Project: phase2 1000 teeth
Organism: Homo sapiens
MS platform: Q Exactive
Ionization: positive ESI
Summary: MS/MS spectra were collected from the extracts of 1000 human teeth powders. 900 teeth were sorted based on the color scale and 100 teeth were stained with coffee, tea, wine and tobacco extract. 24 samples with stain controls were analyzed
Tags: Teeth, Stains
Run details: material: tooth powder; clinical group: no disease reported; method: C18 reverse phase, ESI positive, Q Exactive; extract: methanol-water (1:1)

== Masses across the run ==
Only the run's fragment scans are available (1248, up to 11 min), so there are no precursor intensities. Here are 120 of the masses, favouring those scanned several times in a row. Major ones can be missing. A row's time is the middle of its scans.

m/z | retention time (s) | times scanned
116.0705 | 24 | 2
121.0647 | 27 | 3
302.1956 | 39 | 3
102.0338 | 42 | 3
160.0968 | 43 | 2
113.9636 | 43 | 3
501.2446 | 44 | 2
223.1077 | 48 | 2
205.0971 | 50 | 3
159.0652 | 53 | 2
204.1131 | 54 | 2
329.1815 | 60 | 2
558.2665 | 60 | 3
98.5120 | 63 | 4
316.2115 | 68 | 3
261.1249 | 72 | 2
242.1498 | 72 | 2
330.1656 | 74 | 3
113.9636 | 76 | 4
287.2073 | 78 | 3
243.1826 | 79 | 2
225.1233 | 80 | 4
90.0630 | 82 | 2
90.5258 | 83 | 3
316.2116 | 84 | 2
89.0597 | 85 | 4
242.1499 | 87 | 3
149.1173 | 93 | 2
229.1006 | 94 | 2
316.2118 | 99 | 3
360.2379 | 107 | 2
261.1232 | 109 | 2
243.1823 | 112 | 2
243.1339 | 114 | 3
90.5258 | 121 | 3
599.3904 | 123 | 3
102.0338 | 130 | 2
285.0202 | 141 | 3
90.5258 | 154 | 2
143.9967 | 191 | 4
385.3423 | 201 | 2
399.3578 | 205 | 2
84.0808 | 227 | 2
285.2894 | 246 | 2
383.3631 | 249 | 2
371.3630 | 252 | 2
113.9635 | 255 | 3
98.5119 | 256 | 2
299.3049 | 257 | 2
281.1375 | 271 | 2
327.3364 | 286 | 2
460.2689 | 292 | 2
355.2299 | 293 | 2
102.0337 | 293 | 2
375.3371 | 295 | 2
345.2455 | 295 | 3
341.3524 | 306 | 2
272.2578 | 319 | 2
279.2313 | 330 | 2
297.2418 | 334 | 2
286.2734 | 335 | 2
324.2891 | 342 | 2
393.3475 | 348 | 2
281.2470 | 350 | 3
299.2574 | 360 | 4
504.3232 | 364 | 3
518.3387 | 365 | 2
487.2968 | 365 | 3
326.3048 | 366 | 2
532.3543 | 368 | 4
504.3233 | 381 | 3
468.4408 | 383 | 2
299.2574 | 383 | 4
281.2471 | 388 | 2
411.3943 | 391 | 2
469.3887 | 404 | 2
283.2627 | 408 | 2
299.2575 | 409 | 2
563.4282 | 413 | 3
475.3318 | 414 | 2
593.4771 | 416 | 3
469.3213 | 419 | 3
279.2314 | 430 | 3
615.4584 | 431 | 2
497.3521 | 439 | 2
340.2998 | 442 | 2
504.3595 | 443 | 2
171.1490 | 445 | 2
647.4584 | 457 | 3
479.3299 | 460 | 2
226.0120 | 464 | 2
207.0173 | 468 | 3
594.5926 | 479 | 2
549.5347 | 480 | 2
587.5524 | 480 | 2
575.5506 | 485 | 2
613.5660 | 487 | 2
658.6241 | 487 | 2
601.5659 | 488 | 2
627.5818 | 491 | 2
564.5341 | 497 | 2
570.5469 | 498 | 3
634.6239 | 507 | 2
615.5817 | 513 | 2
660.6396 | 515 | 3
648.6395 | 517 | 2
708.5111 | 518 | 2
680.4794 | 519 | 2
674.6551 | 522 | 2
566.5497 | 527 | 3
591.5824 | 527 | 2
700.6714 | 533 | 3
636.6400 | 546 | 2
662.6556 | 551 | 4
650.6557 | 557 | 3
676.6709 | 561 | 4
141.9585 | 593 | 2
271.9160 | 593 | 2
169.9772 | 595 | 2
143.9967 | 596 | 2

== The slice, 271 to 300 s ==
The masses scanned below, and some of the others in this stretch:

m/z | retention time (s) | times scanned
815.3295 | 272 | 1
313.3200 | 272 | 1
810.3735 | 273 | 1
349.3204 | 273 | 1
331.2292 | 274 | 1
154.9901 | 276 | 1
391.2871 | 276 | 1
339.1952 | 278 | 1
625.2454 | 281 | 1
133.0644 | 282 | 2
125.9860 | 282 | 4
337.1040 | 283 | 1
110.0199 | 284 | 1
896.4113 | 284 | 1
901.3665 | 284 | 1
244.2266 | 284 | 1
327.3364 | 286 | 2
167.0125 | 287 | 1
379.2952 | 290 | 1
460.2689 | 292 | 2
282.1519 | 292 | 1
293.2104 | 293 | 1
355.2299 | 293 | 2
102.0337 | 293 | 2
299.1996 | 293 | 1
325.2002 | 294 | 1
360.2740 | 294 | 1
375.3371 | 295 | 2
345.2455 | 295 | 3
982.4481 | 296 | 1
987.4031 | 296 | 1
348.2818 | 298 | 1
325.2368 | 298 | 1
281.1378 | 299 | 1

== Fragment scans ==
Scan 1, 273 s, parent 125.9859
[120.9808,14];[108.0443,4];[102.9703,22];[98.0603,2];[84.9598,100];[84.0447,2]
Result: Probably not a sample metabolite as such: calcium adduct ion, CaC3H4NO2+. Confidence 0.65.

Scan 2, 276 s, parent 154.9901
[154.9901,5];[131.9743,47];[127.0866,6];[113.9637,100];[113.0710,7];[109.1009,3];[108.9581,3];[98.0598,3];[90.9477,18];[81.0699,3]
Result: Reads as inorganic or metal-containing ion. Confidence 0.80.

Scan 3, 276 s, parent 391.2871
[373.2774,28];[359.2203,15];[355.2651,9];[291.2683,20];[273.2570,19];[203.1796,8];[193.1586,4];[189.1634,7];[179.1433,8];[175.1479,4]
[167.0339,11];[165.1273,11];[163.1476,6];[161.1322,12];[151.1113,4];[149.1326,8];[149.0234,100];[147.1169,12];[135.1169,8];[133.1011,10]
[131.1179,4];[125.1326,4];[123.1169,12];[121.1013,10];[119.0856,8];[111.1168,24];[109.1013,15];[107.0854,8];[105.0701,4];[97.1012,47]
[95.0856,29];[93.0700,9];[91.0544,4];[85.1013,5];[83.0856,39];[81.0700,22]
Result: Neutral losses: H2O to 373.2774. Candidate ion formulas, none certain: C21H43O4S+, score 0.69. Top candidate: [M+H]+ of C21H42O4S. Under C21H43O4S+: fragments: 373.2774 C21H41O3S+, 355.2651 C21H39O2S+, 291.2683 C20H35O+, 273.2570 C20H33+, 203.1796 C15H23+, 189.1634 C14H21+, 179.1433 C12H19O+, 175.1479 C13H19+, 165.1273 C11H17O+, 163.1476 C12H19+, 161.1322 C12H17+, 151.1113 C10H15O+, 149.1326 C11H17+, 147.1169 C11H15+, 135.1169 C10H15+, 133.1011 C10H13+, 123.1169 C9H15+, 121.1013 C9H13+, 119.0856 C9H11+, 111.1168 C8H15+, 109.1013 C8H13+, 107.0854 C8H11+, 105.0701 C8H9+, 97.1012 C7H13+, 95.0856 C7H11+, 93.0700 C7H9+, 85.1013 C6H13+, 83.0856 C6H11+, 81.0700 C6H9+. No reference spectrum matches.

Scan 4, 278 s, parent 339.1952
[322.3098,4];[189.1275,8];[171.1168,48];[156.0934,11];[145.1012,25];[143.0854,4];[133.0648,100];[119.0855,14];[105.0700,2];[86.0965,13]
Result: Level 4: C22H27O3+.
Peak assignments:
  189.1275 = C13H17O+ loss of C9H10O2
  171.1168 = C13H15+ loss of C9H12O3
  156.0934 = C12H12+•
  145.1012 = C11H13+ loss of C11H14O3
  143.0854 = C11H11+ loss of C11H16O3
  133.0648 = C9H9O+
  119.0855 = C9H11+

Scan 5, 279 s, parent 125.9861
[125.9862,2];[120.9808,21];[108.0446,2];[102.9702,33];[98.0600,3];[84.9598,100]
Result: Probably not a sample metabolite as such: calcium adduct ion, CaC3H4NO2+. Confidence 0.65.

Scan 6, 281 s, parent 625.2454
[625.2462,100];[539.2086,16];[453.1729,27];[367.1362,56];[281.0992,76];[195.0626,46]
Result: Tentatively CC1CC(=O)OC(C)CC(=O)OC(C)CC(=O)OC(C)CC(=O)OC(C)CC(=O)OC(C)CC(=O)OC(C)CC(=O)O1 (C28H42O14, [M+Na]+). Confidence 0.59.
Peak assignments:
  625.2462 = C28H42NaO14+ (precursor)
  539.2086 = C24H36NaO12+ loss of C4H6O2
  453.1729 = C20H30NaO10+ loss of C8H12O4
  367.1362 = C16H24NaO8+
  281.0992 = C12H18NaO6+
  195.0626 = C8H12NaO4+
Candidates for C28H42O14 [M+Na]+, with the chance of each:
  CC1CC(=O)OC(C)CC(=O)OC(C)CC(=O)OC(C)CC(=O)OC(C)CC(=O)OC(C)CC(=O)OC(C)CC(=O)O1 0.59
  CCC1OC(=O)C(CC)OC(=O)C(CC)OC(=O)C(CC)OC(=O)C(CC)OC(=O)C(CC)OC(=O)C(CC)OC1=O 0.06
  something else 0.35

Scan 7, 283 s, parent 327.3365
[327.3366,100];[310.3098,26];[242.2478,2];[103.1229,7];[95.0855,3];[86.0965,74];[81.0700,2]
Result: palmitoylputrescine, CCCCCCCCCCCCCCCC(=O)NCCCCN or a close isomer (C20H42N2O, [M+H]+). Confidence 1.00.
Peak assignments:
  327.3366 = C20H43N2O+ (precursor)
  310.3098 = C20H40NO+ loss of NH3
  103.1229 = C5H15N2+
  86.0965 = C5H12N+

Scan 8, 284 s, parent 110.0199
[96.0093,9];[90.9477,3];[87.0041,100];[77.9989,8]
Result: Reads as inorganic or metal-containing ion. This scan alone may not settle the call. Confidence 0.90.

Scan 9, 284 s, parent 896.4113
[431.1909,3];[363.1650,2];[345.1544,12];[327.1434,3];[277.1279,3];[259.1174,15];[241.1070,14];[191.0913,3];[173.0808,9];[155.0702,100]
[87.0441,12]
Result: Likely CC(O)CC(=O)OC(C)CC(=O)OC(C)CC(=O)OC(C)CC(=O)OC(C)CC(=O)OC(C)CC(=O)OC(C)CC(=O)OC(C)CC(=O)OC(C)CC(=O)OC(C)CC(=O)O (C40H62O21, [M+NH4]+). Confidence 0.71.
Peak assignments:
  345.1544 = C16H25O8+
  259.1174 = C12H19O6+
  241.1070 = C12H17O5+
  173.0808 = C8H13O4+
  155.0702 = C8H11O3+
  87.0441 = C4H7O2+
Candidates for C40H62O21 [M+NH4]+, with the chance of each:
  CC(O)CC(=O)OC(C)CC(=O)OC(C)CC(=O)OC(C)CC(=O)OC(C)CC(=O)OC(C)CC(=O)OC(C)CC(=O)OC(C)CC(=O)OC(C)CC(=O)OC(C)CC(=O)O 0.71
  something else 0.29

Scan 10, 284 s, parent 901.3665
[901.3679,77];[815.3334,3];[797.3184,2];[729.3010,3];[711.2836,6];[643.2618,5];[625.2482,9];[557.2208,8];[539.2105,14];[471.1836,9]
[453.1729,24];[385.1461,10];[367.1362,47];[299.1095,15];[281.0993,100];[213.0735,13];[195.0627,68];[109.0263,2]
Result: Appears at about the same time as scan 9, and together they fit one molecule, C40H62O21, as [M+NH4]+ there and [M+Na]+ here. Likely CC(O)CC(=O)OC(C)CC(=O)OC(C)CC(=O)OC(C)CC(=O)OC(C)CC(=O)OC(C)CC(=O)OC(C)CC(=O)OC(C)CC(=O)OC(C)CC(=O)OC(C)CC(=O)O (C40H62O21, [M+Na]+). Confidence 0.77.
Peak assignments:
  901.3679 = C40H62NaO21+ (precursor)
  643.2618 = C30H43O15+
  471.1836 = C20H32NaO11+
  453.1729 = C20H30NaO10+
  385.1461 = C16H26NaO9+
  367.1362 = C16H24NaO8+
  299.1095 = C12H20NaO7+
  281.0993 = C12H18NaO6+
  213.0735 = C8H14NaO5+
  195.0627 = C8H12NaO4+
Candidates for C40H62O21 [M+Na]+, with the chance of each:
  CC(O)CC(=O)OC(C)CC(=O)OC(C)CC(=O)OC(C)CC(=O)OC(C)CC(=O)OC(C)CC(=O)OC(C)CC(=O)OC(C)CC(=O)OC(C)CC(=O)OC(C)CC(=O)O 0.77
  something else 0.23

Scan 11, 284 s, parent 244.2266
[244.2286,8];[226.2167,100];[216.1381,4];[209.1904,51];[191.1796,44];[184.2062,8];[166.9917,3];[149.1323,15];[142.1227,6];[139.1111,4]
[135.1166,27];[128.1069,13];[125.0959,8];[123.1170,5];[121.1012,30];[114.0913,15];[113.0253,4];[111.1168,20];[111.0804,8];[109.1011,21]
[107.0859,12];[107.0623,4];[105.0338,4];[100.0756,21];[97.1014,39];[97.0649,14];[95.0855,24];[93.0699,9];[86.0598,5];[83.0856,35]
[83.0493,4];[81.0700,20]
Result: The ion is C14H30NO2+. Confidence 1.00.
Peak assignments:
  244.2286 = C14H30NO2+ (precursor)
  226.2167 = C14H28NO+ loss of H2O
  209.1904 = C14H25O+ loss of H2O + NH3
  191.1796 = C14H23+ loss of 2 H2O + NH3
  184.2062 = C12H26N+ loss of C2H4O2
  149.1323 = C11H17+
  142.1227 = C8H16NO+ loss of C6H14O
  128.1069 = C7H14NO+ loss of C7H16O
  125.0959 = C8H13O+
  123.1170 = C9H15+
  121.1012 = C9H13+
  114.0913 = C6H12NO+ loss of C8H18O
  111.1168 = C8H15+ loss of C6H15NO2
  111.0804 = C7H11O+
  109.1011 = C8H13+
  107.0859 = C8H11+
  100.0756 = C5H10NO+ loss of C9H20O
  97.1014 = C7H13+ loss of C7H17NO2
  97.0649 = C6H9O+
  95.0855 = C7H11+
  93.0699 = C7H9+
  86.0598 = C4H8NO+ loss of C10H22O
  83.0856 = C6H11+ loss of C8H19NO2
  81.0700 = C6H9+

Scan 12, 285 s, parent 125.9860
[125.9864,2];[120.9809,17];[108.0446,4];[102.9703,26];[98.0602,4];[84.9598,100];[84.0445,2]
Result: Probably not a sample metabolite as such: calcium adduct ion, CaC3H4NO2+. Confidence 0.65.

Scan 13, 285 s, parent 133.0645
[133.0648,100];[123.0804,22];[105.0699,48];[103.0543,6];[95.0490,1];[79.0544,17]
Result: The ion is C9H9O+. Confidence 1.00.
Peak assignments:
  133.0648 = C9H9O+ (precursor)
  105.0699 = C8H9+ loss of CO
  103.0543 = C8H7+ loss of CH2O
  79.0544 = C6H7+ loss of C3H2O

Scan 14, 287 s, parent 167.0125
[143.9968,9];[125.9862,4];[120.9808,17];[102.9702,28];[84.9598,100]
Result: Reads as inorganic or metal-containing ion. Confidence 0.80.

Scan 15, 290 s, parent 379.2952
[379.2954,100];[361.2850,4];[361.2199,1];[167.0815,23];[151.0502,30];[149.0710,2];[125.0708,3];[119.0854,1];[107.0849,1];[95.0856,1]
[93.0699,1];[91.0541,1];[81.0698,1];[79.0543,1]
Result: Likely formula C22H38N2O3 ([M+H]+, ion C22H39N2O3+). Confidence 0.86.
Peak assignments:
  379.2954 = C22H39N2O3+ (precursor)
  361.2850 = C22H37N2O2+ loss of H2O
  167.0815 = C8H11N2O2+
  151.0502 = C7H7N2O2+
  149.0710 = C8H9N2O+
  125.0708 = C6H9N2O+
  119.0854 = C9H11+
  91.0541 = C7H7+

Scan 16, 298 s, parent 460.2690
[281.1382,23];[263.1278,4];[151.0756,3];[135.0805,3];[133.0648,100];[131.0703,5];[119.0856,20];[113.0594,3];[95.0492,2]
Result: Ion formula probably C26H38NO6+. Confidence 0.84.
Peak assignments:
  281.1382 = C15H21O5+ loss of C11H17NO
  133.0648 = C9H9O+
  131.0703 = C6H11O3+
  119.0856 = C9H11+

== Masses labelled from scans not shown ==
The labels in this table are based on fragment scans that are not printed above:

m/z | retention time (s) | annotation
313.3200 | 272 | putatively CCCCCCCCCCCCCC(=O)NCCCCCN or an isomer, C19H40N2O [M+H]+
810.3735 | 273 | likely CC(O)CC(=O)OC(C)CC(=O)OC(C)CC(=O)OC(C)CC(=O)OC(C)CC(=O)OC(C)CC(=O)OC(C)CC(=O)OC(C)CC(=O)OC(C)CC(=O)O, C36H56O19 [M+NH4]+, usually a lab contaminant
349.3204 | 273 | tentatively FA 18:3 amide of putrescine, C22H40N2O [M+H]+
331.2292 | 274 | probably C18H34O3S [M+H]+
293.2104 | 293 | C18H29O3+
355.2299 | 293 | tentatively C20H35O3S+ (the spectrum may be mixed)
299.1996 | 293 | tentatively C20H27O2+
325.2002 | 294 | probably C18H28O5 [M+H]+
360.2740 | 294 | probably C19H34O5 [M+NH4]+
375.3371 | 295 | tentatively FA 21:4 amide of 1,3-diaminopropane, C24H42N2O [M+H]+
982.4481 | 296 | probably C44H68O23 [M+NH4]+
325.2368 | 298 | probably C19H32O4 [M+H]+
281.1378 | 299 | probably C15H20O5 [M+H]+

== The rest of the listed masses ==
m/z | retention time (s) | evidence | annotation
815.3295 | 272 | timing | probably [M+Na]+ of the molecule that gives 810.3735 (C36H56O19), usually a lab contaminant
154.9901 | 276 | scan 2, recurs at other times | probably an inorganic or metal-containing ion (perhaps background, or a peak's tail)
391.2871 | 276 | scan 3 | unlabelled
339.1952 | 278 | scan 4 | C22H27O3+
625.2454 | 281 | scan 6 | tentatively CC1CC(=O)OC(C)CC(=O)OC(C)CC(=O)OC(C)CC(=O)OC(C)CC(=O)OC(C)CC(=O)OC(C)CC(=O)O1, C28H42O14 [M+Na]+, usually a lab contaminant
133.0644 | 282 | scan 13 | C9H9O+
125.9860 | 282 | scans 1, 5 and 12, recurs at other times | probably a calcium adduct ion (perhaps background, or a peak's tail)
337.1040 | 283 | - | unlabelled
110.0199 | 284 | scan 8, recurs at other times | probably an inorganic or metal-containing ion (perhaps background, or a peak's tail)
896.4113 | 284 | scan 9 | likely CC(O)CC(=O)OC(C)CC(=O)OC(C)CC(=O)OC(C)CC(=O)OC(C)CC(=O)OC(C)CC(=O)OC(C)CC(=O)OC(C)CC(=O)OC(C)CC(=O)OC(C)CC(=O)O, C40H62O21 [M+NH4]+
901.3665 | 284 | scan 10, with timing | probably [M+Na]+ of the molecule that gives 896.4113 (C40H62O21)
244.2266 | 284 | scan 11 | C14H30NO2+
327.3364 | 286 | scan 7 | palmitoylputrescine or an isomer, C20H42N2O [M+H]+
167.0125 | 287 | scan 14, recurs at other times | probably an inorganic or metal-containing ion (perhaps background, or a peak's tail)
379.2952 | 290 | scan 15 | probably C22H38N2O3 [M+H]+
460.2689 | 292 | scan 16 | tentatively C26H38NO6+
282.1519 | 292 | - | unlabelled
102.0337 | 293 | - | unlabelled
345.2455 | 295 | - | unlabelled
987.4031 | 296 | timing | probably [M+Na]+ of the molecule that gives 982.4481 (C44H68O23)
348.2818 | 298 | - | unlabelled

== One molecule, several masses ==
- At 273 s, 2 masses probably come from one molecule, likely CC(O)CC(=O)OC(C)CC(=O)OC(C)CC(=O)OC(C)CC(=O)OC(C)CC(=O)OC(C)CC(=O)OC(C)CC(=O)OC(C)CC(=O)OC(C)CC(=O)O (C36H56O19), usually a lab contaminant: 810.3735 [M+NH4]+ and 815.3295 [M+Na]+.
- At 284 s, 2 masses probably come from one molecule, likely CC(O)CC(=O)OC(C)CC(=O)OC(C)CC(=O)OC(C)CC(=O)OC(C)CC(=O)OC(C)CC(=O)OC(C)CC(=O)OC(C)CC(=O)OC(C)CC(=O)OC(C)CC(=O)O (C40H62O21): 896.4113 [M+NH4]+ and 901.3665 [M+Na]+.
- At 296 s, 2 masses probably come from one molecule, C44H68O23: 982.4481 [M+NH4]+ and 987.4031 [M+Na]+.